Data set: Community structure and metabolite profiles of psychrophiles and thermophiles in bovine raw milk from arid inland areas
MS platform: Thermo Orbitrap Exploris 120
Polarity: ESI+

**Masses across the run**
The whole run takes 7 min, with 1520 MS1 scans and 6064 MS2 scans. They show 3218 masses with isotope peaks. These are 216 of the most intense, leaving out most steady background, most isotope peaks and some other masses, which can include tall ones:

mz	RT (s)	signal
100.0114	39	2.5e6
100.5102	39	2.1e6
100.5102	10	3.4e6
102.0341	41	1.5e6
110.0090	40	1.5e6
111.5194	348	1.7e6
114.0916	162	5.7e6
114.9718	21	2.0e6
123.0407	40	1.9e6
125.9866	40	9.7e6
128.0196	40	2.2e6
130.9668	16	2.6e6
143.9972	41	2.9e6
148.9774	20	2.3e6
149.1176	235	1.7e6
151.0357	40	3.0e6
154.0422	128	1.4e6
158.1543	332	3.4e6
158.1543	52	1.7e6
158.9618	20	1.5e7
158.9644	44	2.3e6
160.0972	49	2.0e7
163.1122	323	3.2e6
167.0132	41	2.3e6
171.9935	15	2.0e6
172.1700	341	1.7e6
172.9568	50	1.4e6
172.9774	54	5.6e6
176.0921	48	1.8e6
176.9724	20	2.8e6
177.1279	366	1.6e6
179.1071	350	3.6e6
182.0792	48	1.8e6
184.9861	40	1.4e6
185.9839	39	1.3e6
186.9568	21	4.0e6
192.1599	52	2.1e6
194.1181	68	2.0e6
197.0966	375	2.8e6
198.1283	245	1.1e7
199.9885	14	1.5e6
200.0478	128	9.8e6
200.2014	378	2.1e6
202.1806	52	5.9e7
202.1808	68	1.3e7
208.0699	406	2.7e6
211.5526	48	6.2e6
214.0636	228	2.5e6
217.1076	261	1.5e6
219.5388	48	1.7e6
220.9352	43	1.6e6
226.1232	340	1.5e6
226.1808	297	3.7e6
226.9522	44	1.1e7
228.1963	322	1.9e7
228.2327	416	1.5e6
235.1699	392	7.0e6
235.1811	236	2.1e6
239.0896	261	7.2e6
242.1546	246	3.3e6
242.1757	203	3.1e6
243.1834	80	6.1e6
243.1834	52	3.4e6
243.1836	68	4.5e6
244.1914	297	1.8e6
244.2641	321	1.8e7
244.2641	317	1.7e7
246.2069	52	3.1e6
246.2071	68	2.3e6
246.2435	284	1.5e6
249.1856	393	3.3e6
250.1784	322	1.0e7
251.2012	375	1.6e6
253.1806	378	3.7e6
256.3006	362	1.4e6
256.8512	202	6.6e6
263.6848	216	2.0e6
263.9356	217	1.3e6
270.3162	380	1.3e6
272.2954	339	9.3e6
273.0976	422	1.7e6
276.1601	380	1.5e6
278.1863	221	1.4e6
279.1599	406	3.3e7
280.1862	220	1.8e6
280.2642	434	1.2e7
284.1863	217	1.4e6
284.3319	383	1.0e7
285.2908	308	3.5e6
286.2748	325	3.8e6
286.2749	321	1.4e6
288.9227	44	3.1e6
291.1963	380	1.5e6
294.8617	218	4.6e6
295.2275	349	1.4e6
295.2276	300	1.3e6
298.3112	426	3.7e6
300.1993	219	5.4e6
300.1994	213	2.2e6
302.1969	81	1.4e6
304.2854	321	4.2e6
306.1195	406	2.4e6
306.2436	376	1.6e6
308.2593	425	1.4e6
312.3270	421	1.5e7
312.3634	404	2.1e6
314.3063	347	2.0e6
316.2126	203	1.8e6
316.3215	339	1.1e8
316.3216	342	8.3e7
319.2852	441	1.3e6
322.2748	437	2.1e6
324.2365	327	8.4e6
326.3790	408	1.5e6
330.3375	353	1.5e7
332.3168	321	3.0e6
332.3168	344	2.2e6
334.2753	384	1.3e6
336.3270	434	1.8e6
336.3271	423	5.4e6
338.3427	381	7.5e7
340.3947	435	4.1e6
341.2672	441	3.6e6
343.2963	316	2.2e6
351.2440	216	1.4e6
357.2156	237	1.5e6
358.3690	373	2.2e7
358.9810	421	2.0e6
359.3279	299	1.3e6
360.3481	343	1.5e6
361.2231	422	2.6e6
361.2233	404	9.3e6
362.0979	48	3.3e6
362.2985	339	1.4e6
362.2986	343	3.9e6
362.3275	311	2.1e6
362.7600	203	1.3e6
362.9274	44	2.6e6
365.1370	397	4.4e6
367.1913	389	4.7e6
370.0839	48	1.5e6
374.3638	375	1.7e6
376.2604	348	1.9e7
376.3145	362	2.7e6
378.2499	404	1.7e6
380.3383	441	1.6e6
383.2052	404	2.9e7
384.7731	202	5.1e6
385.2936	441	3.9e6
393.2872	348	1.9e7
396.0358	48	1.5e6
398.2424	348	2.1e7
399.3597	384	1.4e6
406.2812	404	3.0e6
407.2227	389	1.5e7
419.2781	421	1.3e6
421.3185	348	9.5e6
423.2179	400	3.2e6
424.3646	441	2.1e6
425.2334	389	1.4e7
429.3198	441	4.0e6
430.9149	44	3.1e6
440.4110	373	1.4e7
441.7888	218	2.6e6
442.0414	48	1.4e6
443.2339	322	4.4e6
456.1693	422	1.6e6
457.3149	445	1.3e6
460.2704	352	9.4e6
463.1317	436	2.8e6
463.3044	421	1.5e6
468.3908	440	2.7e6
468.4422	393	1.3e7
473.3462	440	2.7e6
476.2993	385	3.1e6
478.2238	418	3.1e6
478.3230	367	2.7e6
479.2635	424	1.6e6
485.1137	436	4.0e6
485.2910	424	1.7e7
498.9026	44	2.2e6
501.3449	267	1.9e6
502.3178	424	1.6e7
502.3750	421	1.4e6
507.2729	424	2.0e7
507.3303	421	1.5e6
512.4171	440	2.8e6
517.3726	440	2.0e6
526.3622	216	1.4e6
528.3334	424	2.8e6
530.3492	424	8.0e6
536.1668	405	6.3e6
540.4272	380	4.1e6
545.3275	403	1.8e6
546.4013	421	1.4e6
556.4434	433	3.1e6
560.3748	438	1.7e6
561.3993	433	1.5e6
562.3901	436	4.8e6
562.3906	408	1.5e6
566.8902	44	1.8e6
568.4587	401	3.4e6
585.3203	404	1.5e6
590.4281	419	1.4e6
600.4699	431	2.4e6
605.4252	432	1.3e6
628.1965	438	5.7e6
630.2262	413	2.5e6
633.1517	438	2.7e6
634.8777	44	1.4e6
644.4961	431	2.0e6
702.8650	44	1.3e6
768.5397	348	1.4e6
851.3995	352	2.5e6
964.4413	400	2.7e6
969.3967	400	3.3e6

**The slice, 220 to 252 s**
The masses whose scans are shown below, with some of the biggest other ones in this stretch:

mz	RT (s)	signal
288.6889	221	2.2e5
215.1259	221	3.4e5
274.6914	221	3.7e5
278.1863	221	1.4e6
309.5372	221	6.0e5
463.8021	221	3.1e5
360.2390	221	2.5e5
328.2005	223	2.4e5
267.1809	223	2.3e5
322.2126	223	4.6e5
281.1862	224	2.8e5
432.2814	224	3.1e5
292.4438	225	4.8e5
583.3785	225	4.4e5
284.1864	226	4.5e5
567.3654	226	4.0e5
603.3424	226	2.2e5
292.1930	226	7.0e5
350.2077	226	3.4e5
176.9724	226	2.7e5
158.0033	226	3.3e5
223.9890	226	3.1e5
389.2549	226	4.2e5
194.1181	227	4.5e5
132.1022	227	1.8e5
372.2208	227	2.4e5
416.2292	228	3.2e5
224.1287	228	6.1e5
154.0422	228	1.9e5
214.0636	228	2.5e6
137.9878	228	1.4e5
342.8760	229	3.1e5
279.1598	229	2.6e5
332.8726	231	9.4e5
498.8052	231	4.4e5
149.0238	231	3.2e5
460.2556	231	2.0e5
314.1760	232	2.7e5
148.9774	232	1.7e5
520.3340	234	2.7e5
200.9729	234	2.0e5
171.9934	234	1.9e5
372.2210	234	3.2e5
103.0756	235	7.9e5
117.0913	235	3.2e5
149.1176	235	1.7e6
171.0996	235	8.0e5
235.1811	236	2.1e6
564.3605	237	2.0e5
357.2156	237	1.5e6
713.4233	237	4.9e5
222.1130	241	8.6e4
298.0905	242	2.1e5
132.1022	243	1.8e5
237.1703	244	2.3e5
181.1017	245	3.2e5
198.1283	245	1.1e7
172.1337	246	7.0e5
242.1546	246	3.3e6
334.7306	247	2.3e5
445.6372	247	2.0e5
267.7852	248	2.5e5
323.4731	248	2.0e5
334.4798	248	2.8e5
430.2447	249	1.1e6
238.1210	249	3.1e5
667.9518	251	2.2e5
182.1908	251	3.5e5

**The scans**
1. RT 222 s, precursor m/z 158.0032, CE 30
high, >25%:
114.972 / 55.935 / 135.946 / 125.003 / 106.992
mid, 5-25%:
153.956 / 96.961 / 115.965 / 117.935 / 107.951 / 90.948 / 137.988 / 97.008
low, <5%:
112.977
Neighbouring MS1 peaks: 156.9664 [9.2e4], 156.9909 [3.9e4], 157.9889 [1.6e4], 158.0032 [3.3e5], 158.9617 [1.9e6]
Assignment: Reads as inorganic or metal-containing ion. Estimated probability 0.80.

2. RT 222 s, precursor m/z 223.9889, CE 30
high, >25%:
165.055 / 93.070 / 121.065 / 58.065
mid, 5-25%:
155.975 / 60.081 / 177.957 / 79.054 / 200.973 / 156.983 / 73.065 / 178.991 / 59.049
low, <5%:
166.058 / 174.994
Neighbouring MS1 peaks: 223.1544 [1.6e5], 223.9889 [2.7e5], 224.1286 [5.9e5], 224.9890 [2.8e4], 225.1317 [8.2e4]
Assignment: Unassigned. The spectrum may be mixed.

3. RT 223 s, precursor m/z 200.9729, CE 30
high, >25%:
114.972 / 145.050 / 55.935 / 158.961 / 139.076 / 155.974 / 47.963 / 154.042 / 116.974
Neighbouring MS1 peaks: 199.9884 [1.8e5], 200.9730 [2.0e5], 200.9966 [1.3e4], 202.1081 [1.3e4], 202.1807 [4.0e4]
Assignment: Likely iron adduct ion: FeC5H7NO4+. Estimated probability 0.55.

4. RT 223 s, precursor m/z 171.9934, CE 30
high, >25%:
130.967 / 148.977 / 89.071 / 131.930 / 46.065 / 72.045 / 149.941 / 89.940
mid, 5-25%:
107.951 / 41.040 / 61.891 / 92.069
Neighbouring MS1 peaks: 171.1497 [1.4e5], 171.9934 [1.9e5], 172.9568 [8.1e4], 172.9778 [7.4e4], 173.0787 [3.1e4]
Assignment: Reads as inorganic or metal-containing ion. Estimated probability 0.80.

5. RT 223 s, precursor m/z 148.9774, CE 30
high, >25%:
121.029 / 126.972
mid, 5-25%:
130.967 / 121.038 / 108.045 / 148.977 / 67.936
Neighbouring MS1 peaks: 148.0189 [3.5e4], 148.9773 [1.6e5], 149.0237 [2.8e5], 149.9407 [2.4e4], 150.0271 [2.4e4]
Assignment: Likely iron adduct ion: FeC3H6N2Na+. Estimated probability 0.95. The spectrum may be mixed.

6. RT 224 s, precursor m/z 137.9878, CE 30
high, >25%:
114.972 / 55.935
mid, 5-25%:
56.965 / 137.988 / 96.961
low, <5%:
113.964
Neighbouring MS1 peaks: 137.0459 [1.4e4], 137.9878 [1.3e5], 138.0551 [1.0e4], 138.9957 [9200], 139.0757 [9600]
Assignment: Reads as inorganic or metal-containing ion. Estimated probability 0.80.

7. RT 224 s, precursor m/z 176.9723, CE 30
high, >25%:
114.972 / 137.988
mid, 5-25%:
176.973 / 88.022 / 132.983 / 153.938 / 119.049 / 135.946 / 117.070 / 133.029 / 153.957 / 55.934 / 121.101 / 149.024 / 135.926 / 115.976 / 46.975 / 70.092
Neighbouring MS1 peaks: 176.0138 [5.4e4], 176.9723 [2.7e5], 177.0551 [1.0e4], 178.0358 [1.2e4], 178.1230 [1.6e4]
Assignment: Reads as inorganic or metal-containing ion. Estimated probability 0.80.

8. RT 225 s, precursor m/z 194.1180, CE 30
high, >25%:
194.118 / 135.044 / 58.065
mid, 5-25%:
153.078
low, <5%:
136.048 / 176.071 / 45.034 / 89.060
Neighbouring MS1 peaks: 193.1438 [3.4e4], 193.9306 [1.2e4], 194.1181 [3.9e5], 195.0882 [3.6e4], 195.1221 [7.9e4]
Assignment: [M]+ of C11H16NO2; best candidate, uncertain: (4-carboxyphenyl)methyl-trimethylazanium, C[N+](C)(C)Cc1ccc(C(=O)O)cc1. Estimated probability 0.55.
Chance of each structure for C11H16NO2 [M]+: 55% (4-carboxyphenyl)methyl-trimethylazanium, C[N+](C)(C)Cc1ccc(C(=O)O)cc1 | 6% (3-carboxyphenyl)methyl-trimethylazanium, C[N+](C)(C)Cc1cccc(C(=O)O)c1 | 39% something else
Peak assignments: 45.034 C2H5O+ | 58.065 C3H8N+ | 135.044 C8H7O2+ (loss of C3H9N) | 194.118 C11H16NO2+ (precursor)

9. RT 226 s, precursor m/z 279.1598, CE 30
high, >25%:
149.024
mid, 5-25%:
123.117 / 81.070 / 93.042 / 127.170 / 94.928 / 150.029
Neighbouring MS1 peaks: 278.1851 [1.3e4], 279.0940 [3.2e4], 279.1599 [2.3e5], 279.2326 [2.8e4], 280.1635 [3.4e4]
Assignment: C16H23O4+; most likely C16H22O4 as [M+H]+. No structure assigned. Estimated probability 0.93. Likely class: Benzene and substituted derivatives.
Chance of each structure for C16H22O4 [M+H]+: 34% Dibutyl phthalate, CCCCOC(=O)c1ccccc1C(=O)OCCCC | 66% something else
Peak assignments: 81.070 C6H9+ | 123.117 C9H15+ | 149.024 C8H5O3+

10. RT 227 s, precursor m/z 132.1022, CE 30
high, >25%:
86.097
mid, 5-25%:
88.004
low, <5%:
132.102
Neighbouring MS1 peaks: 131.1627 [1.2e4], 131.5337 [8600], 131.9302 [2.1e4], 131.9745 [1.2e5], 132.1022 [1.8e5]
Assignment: C6H14NO2+; most likely C6H13NO2 as [M+H]+. No structure assigned. Estimated probability 0.98. Likely class: Carboxylic acids and derivatives.
Chance of each structure for C6H13NO2 [M+H]+: 13% Leucine, CC(C)CC(N)C(=O)O | 6% Isoleucine, CCC(C)C(N)C(=O)O | 4% Norleucine, CCCCC(N)C(=O)O | 77% something else
Peak assignments: 86.097 C5H12N+ (loss of CH2O2) | 132.102 C6H14NO2+ (precursor)

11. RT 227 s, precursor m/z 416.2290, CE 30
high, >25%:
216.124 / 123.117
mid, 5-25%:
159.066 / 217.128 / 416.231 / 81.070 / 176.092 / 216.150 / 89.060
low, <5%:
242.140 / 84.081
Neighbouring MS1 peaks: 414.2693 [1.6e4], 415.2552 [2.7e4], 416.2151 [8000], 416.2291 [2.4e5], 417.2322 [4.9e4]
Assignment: Best ion formula, uncertain: C20H34NO8+. Estimated probability 0.81.
Peak assignments: 81.070 C6H9+ | 84.081 C5H10N+ | 89.060 C4H9O2+ | 123.117 C9H15+ | 159.066 C7H11O4+ | 176.092 C7H14NO4+ | 216.124 C10H18NO4+ | 242.140 C12H20NO4+ | 416.231 C20H34NO8+ (precursor)

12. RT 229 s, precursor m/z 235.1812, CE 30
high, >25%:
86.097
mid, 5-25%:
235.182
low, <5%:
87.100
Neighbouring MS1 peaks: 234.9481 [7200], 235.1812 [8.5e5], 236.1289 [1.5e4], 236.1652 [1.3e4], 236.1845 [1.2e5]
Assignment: C14H23N2O+; most likely C14H22N2O as [M+H]+. No structure assigned. Estimated probability 0.99.
Peak assignments: 86.097 C5H12N+ | 235.182 C14H23N2O+ (precursor)

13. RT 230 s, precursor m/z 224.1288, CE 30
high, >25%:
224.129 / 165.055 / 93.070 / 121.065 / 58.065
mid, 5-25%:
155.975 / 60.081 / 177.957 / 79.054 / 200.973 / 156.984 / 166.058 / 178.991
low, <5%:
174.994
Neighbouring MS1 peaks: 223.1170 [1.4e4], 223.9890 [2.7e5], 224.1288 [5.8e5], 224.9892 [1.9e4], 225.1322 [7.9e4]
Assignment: Ion formula C12H18NO3+; adduct and structure open. Estimated probability 1.00.
Peak assignments: 58.065 C3H8N+ | 60.081 C3H10N+ | 79.054 C6H7+ | 93.070 C7H9+ | 121.065 C8H9O+ | 165.055 C9H9O3+ (loss of C3H9N) | 224.129 C12H18NO3+ (precursor)

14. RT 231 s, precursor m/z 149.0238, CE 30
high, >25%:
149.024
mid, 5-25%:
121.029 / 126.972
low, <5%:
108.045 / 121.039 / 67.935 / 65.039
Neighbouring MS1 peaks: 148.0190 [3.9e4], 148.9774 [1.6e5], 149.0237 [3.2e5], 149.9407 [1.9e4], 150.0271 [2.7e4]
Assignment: Ion formula C8H5O3+; adduct and structure open. May be an in-source fragment.

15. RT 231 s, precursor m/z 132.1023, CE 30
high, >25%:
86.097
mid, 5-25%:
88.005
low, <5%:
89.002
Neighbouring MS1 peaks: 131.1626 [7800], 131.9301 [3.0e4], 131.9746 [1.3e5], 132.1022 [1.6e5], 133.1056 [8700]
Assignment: C6H14NO2+; most likely C6H13NO2 as [M+H]+. No structure assigned. Estimated probability 0.98. Likely class: Carboxylic acids and derivatives.
Chance of each structure for C6H13NO2 [M+H]+: 13% Leucine, CC(C)CC(N)C(=O)O | 6% Isoleucine, CCC(C)C(N)C(=O)O | 4% Norleucine, CCCCC(N)C(=O)O | 77% something else
Peak assignments: 86.097 C5H12N+ (loss of CH2O2)

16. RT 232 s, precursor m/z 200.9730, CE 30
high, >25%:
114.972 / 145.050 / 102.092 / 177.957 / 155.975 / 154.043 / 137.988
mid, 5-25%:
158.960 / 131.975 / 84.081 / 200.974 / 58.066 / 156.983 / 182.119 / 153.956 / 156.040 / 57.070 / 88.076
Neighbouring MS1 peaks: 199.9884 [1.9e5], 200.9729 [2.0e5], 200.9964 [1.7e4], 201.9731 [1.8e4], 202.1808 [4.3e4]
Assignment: Reads as inorganic or metal-containing ion. A better scan would help confirm this. Estimated probability 0.78.

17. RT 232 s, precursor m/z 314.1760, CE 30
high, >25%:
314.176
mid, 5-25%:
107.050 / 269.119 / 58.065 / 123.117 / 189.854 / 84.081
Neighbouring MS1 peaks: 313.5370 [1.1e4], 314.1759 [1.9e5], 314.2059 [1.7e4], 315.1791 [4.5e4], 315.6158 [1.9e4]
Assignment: C19H24NO3+; most likely C19H24NO3 as [M]+. No structure assigned. Estimated probability 0.92. Likely class: Isoquinolines and derivatives.
Chance of each structure for C19H24NO3 [M]+: 19% Oblongine, COc1ccc2c(c1O)C(Cc1ccc(O)cc1)[N+](C)(C)CC2 | 14% Lotusine, COc1cc2c(cc1O)CC[N+](C)(C)C2Cc1ccc(O)cc1 | 67% something else
Peak assignments: 58.065 C3H8N+ | 84.081 C5H10N+ | 107.050 C7H7O+ | 123.117 C9H15+ | 314.176 C19H24NO3+ (precursor)

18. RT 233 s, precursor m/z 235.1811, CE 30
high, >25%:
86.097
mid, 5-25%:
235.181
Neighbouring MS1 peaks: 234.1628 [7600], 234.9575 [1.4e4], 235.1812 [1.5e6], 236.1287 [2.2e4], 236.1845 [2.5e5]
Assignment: C14H23N2O+; most likely C14H22N2O as [M+H]+. No structure assigned. Estimated probability 0.99.
Peak assignments: 86.097 C5H12N+ | 235.181 C14H23N2O+ (precursor)

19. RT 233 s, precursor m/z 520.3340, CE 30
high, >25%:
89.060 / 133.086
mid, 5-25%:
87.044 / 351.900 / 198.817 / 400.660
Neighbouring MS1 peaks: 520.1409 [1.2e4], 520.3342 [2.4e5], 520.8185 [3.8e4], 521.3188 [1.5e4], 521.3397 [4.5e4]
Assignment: C22H46O12, seen as [M+NH4]+; assigned to undecaethylene glycol, OCCOCCOCCOCCOCCOCCOCCOCCOCCOCCOCCO. Estimated probability 0.93. Likely class: Organooxygen compounds.
Chance of each structure for C22H46O12 [M+NH4]+: 93% undecaethylene glycol, OCCOCCOCCOCCOCCOCCOCCOCCOCCOCCOCCO | 7% something else
Peak assignments: 87.044 C4H7O2+ | 89.060 C4H9O2+ (*CCOCCO) | 133.086 C6H13O3+ (*CCOCCOCCO)

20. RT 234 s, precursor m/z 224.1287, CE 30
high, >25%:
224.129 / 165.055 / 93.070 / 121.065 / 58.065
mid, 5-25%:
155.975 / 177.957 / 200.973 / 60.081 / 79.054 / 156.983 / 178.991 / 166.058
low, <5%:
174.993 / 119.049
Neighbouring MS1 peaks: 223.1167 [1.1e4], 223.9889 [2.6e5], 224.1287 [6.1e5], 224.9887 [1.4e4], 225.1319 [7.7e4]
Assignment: Ion formula C12H18NO3+; adduct and structure open. Estimated probability 1.00.
Peak assignments: 58.065 C3H8N+ | 60.081 C3H10N+ | 79.054 C6H7+ | 93.070 C7H9+ | 119.049 C8H7O+ | 121.065 C8H9O+ | 165.055 C9H9O3+ (loss of C3H9N) | 224.129 C12H18NO3+ (precursor)

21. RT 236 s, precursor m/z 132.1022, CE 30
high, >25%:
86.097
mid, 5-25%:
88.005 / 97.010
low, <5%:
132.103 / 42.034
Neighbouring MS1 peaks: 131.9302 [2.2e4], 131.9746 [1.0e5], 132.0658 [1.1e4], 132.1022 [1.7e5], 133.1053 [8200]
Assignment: C6H14NO2+; most likely C6H13NO2 as [M+H]+. No structure assigned. Estimated probability 1.00. Likely class: Carboxylic acids and derivatives.
Chance of each structure for C6H13NO2 [M+H]+: 13% Leucine, CC(C)CC(N)C(=O)O | 6% Isoleucine, CCC(C)C(N)C(=O)O | 4% Norleucine, CCCCC(N)C(=O)O | 77% something else
Peak assignments: 42.034 C2H4N+ (loss of C4H10O2) | 86.097 C5H12N+ (loss of CH2O2) | 132.103 C6H14NO2+ (precursor)

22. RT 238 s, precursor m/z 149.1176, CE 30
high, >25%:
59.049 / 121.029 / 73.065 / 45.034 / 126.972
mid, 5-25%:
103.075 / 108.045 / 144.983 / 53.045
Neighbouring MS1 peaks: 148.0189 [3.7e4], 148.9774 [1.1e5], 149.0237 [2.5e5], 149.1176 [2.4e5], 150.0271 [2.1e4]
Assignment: C7H17O3+; most likely C7H16O3 as [M+H]+. No structure assigned. Estimated probability 0.99. Likely class: Organooxygen compounds.
Chance of each structure for C7H16O3 [M+H]+: 46% 1-ethoxy-2-(2-methoxyethoxy)ethane, CCOCCOCCOC | 54% something else
Peak assignments: 45.034 C2H5O+ | 59.049 C3H7O+ (loss of C4H10O2) | 73.065 C4H9O+ (loss of C3H8O2) | 103.075 C5H11O2+ (loss of C2H6O)

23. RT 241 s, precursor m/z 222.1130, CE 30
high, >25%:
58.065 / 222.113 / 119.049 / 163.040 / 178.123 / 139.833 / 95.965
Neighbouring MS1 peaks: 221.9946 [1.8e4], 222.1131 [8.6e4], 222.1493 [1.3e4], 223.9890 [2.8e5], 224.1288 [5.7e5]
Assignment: Ion formula C12H16NO3+; adduct and structure open. Estimated probability 1.00.
Chance of each structure for C12H16NO3 [M]+: 9% C[N+](C)(C)CC(=O)c1ccc(C(=O)O)cc1 (in silico) | 7% C[N+](C)(C)C(C(=O)O)C(=O)c1ccccc1 (in silico) | 84% something else
Peak assignments: 58.065 C3H8N+ | 119.049 C8H7O+ | 163.040 C9H7O3+ (loss of C3H9N) | 178.123 C11H16NO+ (loss of CO2) | 222.113 C12H16NO3+ (precursor)

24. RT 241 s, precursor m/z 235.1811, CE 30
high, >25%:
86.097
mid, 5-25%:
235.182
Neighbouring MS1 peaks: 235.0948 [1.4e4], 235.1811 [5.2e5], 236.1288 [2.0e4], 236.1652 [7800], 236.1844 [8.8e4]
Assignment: C14H23N2O+; most likely C14H22N2O as [M+H]+. No structure assigned. Estimated probability 0.99.
Peak assignments: 86.097 C5H12N+ | 235.182 C14H23N2O+ (precursor)

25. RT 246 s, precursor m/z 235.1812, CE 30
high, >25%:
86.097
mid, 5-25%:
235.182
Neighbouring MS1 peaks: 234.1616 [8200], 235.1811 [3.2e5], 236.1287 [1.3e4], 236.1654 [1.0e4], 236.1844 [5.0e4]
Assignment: C14H23N2O+; most likely C14H22N2O as [M+H]+. No structure assigned. Estimated probability 0.98. Likely class: Benzene and substituted derivatives.
Peak assignments: 86.097 C5H12N+ | 235.182 C14H23N2O+ (precursor)

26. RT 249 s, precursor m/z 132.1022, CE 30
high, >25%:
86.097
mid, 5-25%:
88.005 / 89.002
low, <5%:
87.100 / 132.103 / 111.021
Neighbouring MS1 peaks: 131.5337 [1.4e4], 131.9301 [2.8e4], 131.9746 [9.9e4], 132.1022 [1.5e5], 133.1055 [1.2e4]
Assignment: C6H14NO2+; most likely C6H13NO2 as [M+H]+. No structure assigned. Estimated probability 0.98. Likely class: Carboxylic acids and derivatives.
Chance of each structure for C6H13NO2 [M+H]+: 13% Leucine, CC(C)CC(N)C(=O)O | 6% Isoleucine, CCC(C)C(N)C(=O)O | 4% Norleucine, CCCCC(N)C(=O)O | 77% something else
Peak assignments: 86.097 C5H12N+ (loss of CH2O2) | 132.103 C6H14NO2+ (precursor)

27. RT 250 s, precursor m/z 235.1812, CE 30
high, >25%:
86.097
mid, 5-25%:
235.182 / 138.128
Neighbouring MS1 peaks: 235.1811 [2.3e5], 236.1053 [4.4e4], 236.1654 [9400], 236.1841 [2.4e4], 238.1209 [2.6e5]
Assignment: C14H23N2O+; most likely C14H22N2O as [M+H]+. No structure assigned. Estimated probability 0.95. Likely class: Benzene and substituted derivatives.
Peak assignments: 86.097 C5H12N+ | 138.128 C9H16N+ (loss of C5H7NO) | 235.182 C14H23N2O+ (precursor)

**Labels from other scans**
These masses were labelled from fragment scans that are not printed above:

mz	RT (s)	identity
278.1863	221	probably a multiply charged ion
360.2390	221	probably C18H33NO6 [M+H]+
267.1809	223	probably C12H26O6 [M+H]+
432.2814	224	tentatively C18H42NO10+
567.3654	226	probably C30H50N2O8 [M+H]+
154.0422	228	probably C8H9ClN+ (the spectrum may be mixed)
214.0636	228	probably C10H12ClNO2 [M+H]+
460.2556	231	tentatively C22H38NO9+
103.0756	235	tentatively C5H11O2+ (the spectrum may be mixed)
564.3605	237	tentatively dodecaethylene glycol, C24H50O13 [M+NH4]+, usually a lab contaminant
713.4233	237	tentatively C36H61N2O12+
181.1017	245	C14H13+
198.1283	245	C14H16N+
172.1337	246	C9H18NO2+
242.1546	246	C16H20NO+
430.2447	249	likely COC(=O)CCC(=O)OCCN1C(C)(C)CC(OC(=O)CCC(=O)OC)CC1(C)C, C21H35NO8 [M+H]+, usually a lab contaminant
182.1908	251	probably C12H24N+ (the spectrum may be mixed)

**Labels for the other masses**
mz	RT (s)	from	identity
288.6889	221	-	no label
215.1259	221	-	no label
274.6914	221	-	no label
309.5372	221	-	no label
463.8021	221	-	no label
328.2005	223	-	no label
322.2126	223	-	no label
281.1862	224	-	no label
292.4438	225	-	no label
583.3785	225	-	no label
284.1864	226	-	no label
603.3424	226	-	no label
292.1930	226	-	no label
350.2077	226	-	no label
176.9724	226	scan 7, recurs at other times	probably an inorganic or metal-containing ion (perhaps background, or a peak's tail)
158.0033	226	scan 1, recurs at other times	probably an inorganic or metal-containing ion (perhaps background, or a peak's tail)
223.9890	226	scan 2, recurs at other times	no label (perhaps background, or a peak's tail)
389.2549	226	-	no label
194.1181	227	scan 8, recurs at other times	tentatively (4-carboxyphenyl)methyl-trimethylazanium, C11H16NO2 [M]+, usually a lab contaminant (perhaps background, or a peak's tail)
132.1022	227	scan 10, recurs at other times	probably C6H13NO2 [M+H]+ (perhaps background, or a peak's tail)
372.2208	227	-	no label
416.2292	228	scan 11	tentatively C20H34NO8+
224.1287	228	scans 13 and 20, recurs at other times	C12H18NO3+ (perhaps background, or a peak's tail)
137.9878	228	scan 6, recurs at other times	probably an inorganic or metal-containing ion (perhaps background, or a peak's tail)
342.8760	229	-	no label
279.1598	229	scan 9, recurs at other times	probably C16H22O4 [M+H]+ (perhaps background, or a peak's tail)
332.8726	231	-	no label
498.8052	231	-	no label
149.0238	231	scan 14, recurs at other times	probably C8H5O3+ (perhaps background, or a peak's tail)
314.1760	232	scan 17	probably C19H24NO3 [M]+
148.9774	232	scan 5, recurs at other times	probably an iron adduct ion (perhaps background, or a peak's tail)
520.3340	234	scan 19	undecaethylene glycol, C22H46O12 [M+NH4]+, usually a lab contaminant
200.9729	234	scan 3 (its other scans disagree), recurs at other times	probably an iron adduct ion (perhaps background, or a peak's tail)
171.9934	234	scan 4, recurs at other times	probably an inorganic or metal-containing ion (perhaps background, or a peak's tail)
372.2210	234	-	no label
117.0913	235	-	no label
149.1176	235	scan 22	probably C7H16O3 [M+H]+
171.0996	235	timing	probably [M+Na]+ of the molecule that gives 149.1176 (C7H16O3)
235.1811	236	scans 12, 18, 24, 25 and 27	probably C14H22N2O [M+H]+
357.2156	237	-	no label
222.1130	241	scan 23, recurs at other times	C12H16NO3+ (perhaps background, or a peak's tail)
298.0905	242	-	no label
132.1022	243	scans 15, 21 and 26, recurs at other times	probably C6H13NO2 [M+H]+ (perhaps background, or a peak's tail)
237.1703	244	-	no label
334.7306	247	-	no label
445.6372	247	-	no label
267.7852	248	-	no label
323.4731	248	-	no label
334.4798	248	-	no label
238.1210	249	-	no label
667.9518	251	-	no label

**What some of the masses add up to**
- At 235 s, 2 masses probably come from one molecule, C7H16O3: 149.1176 [M+H]+ and 171.0996 [M+Na]+.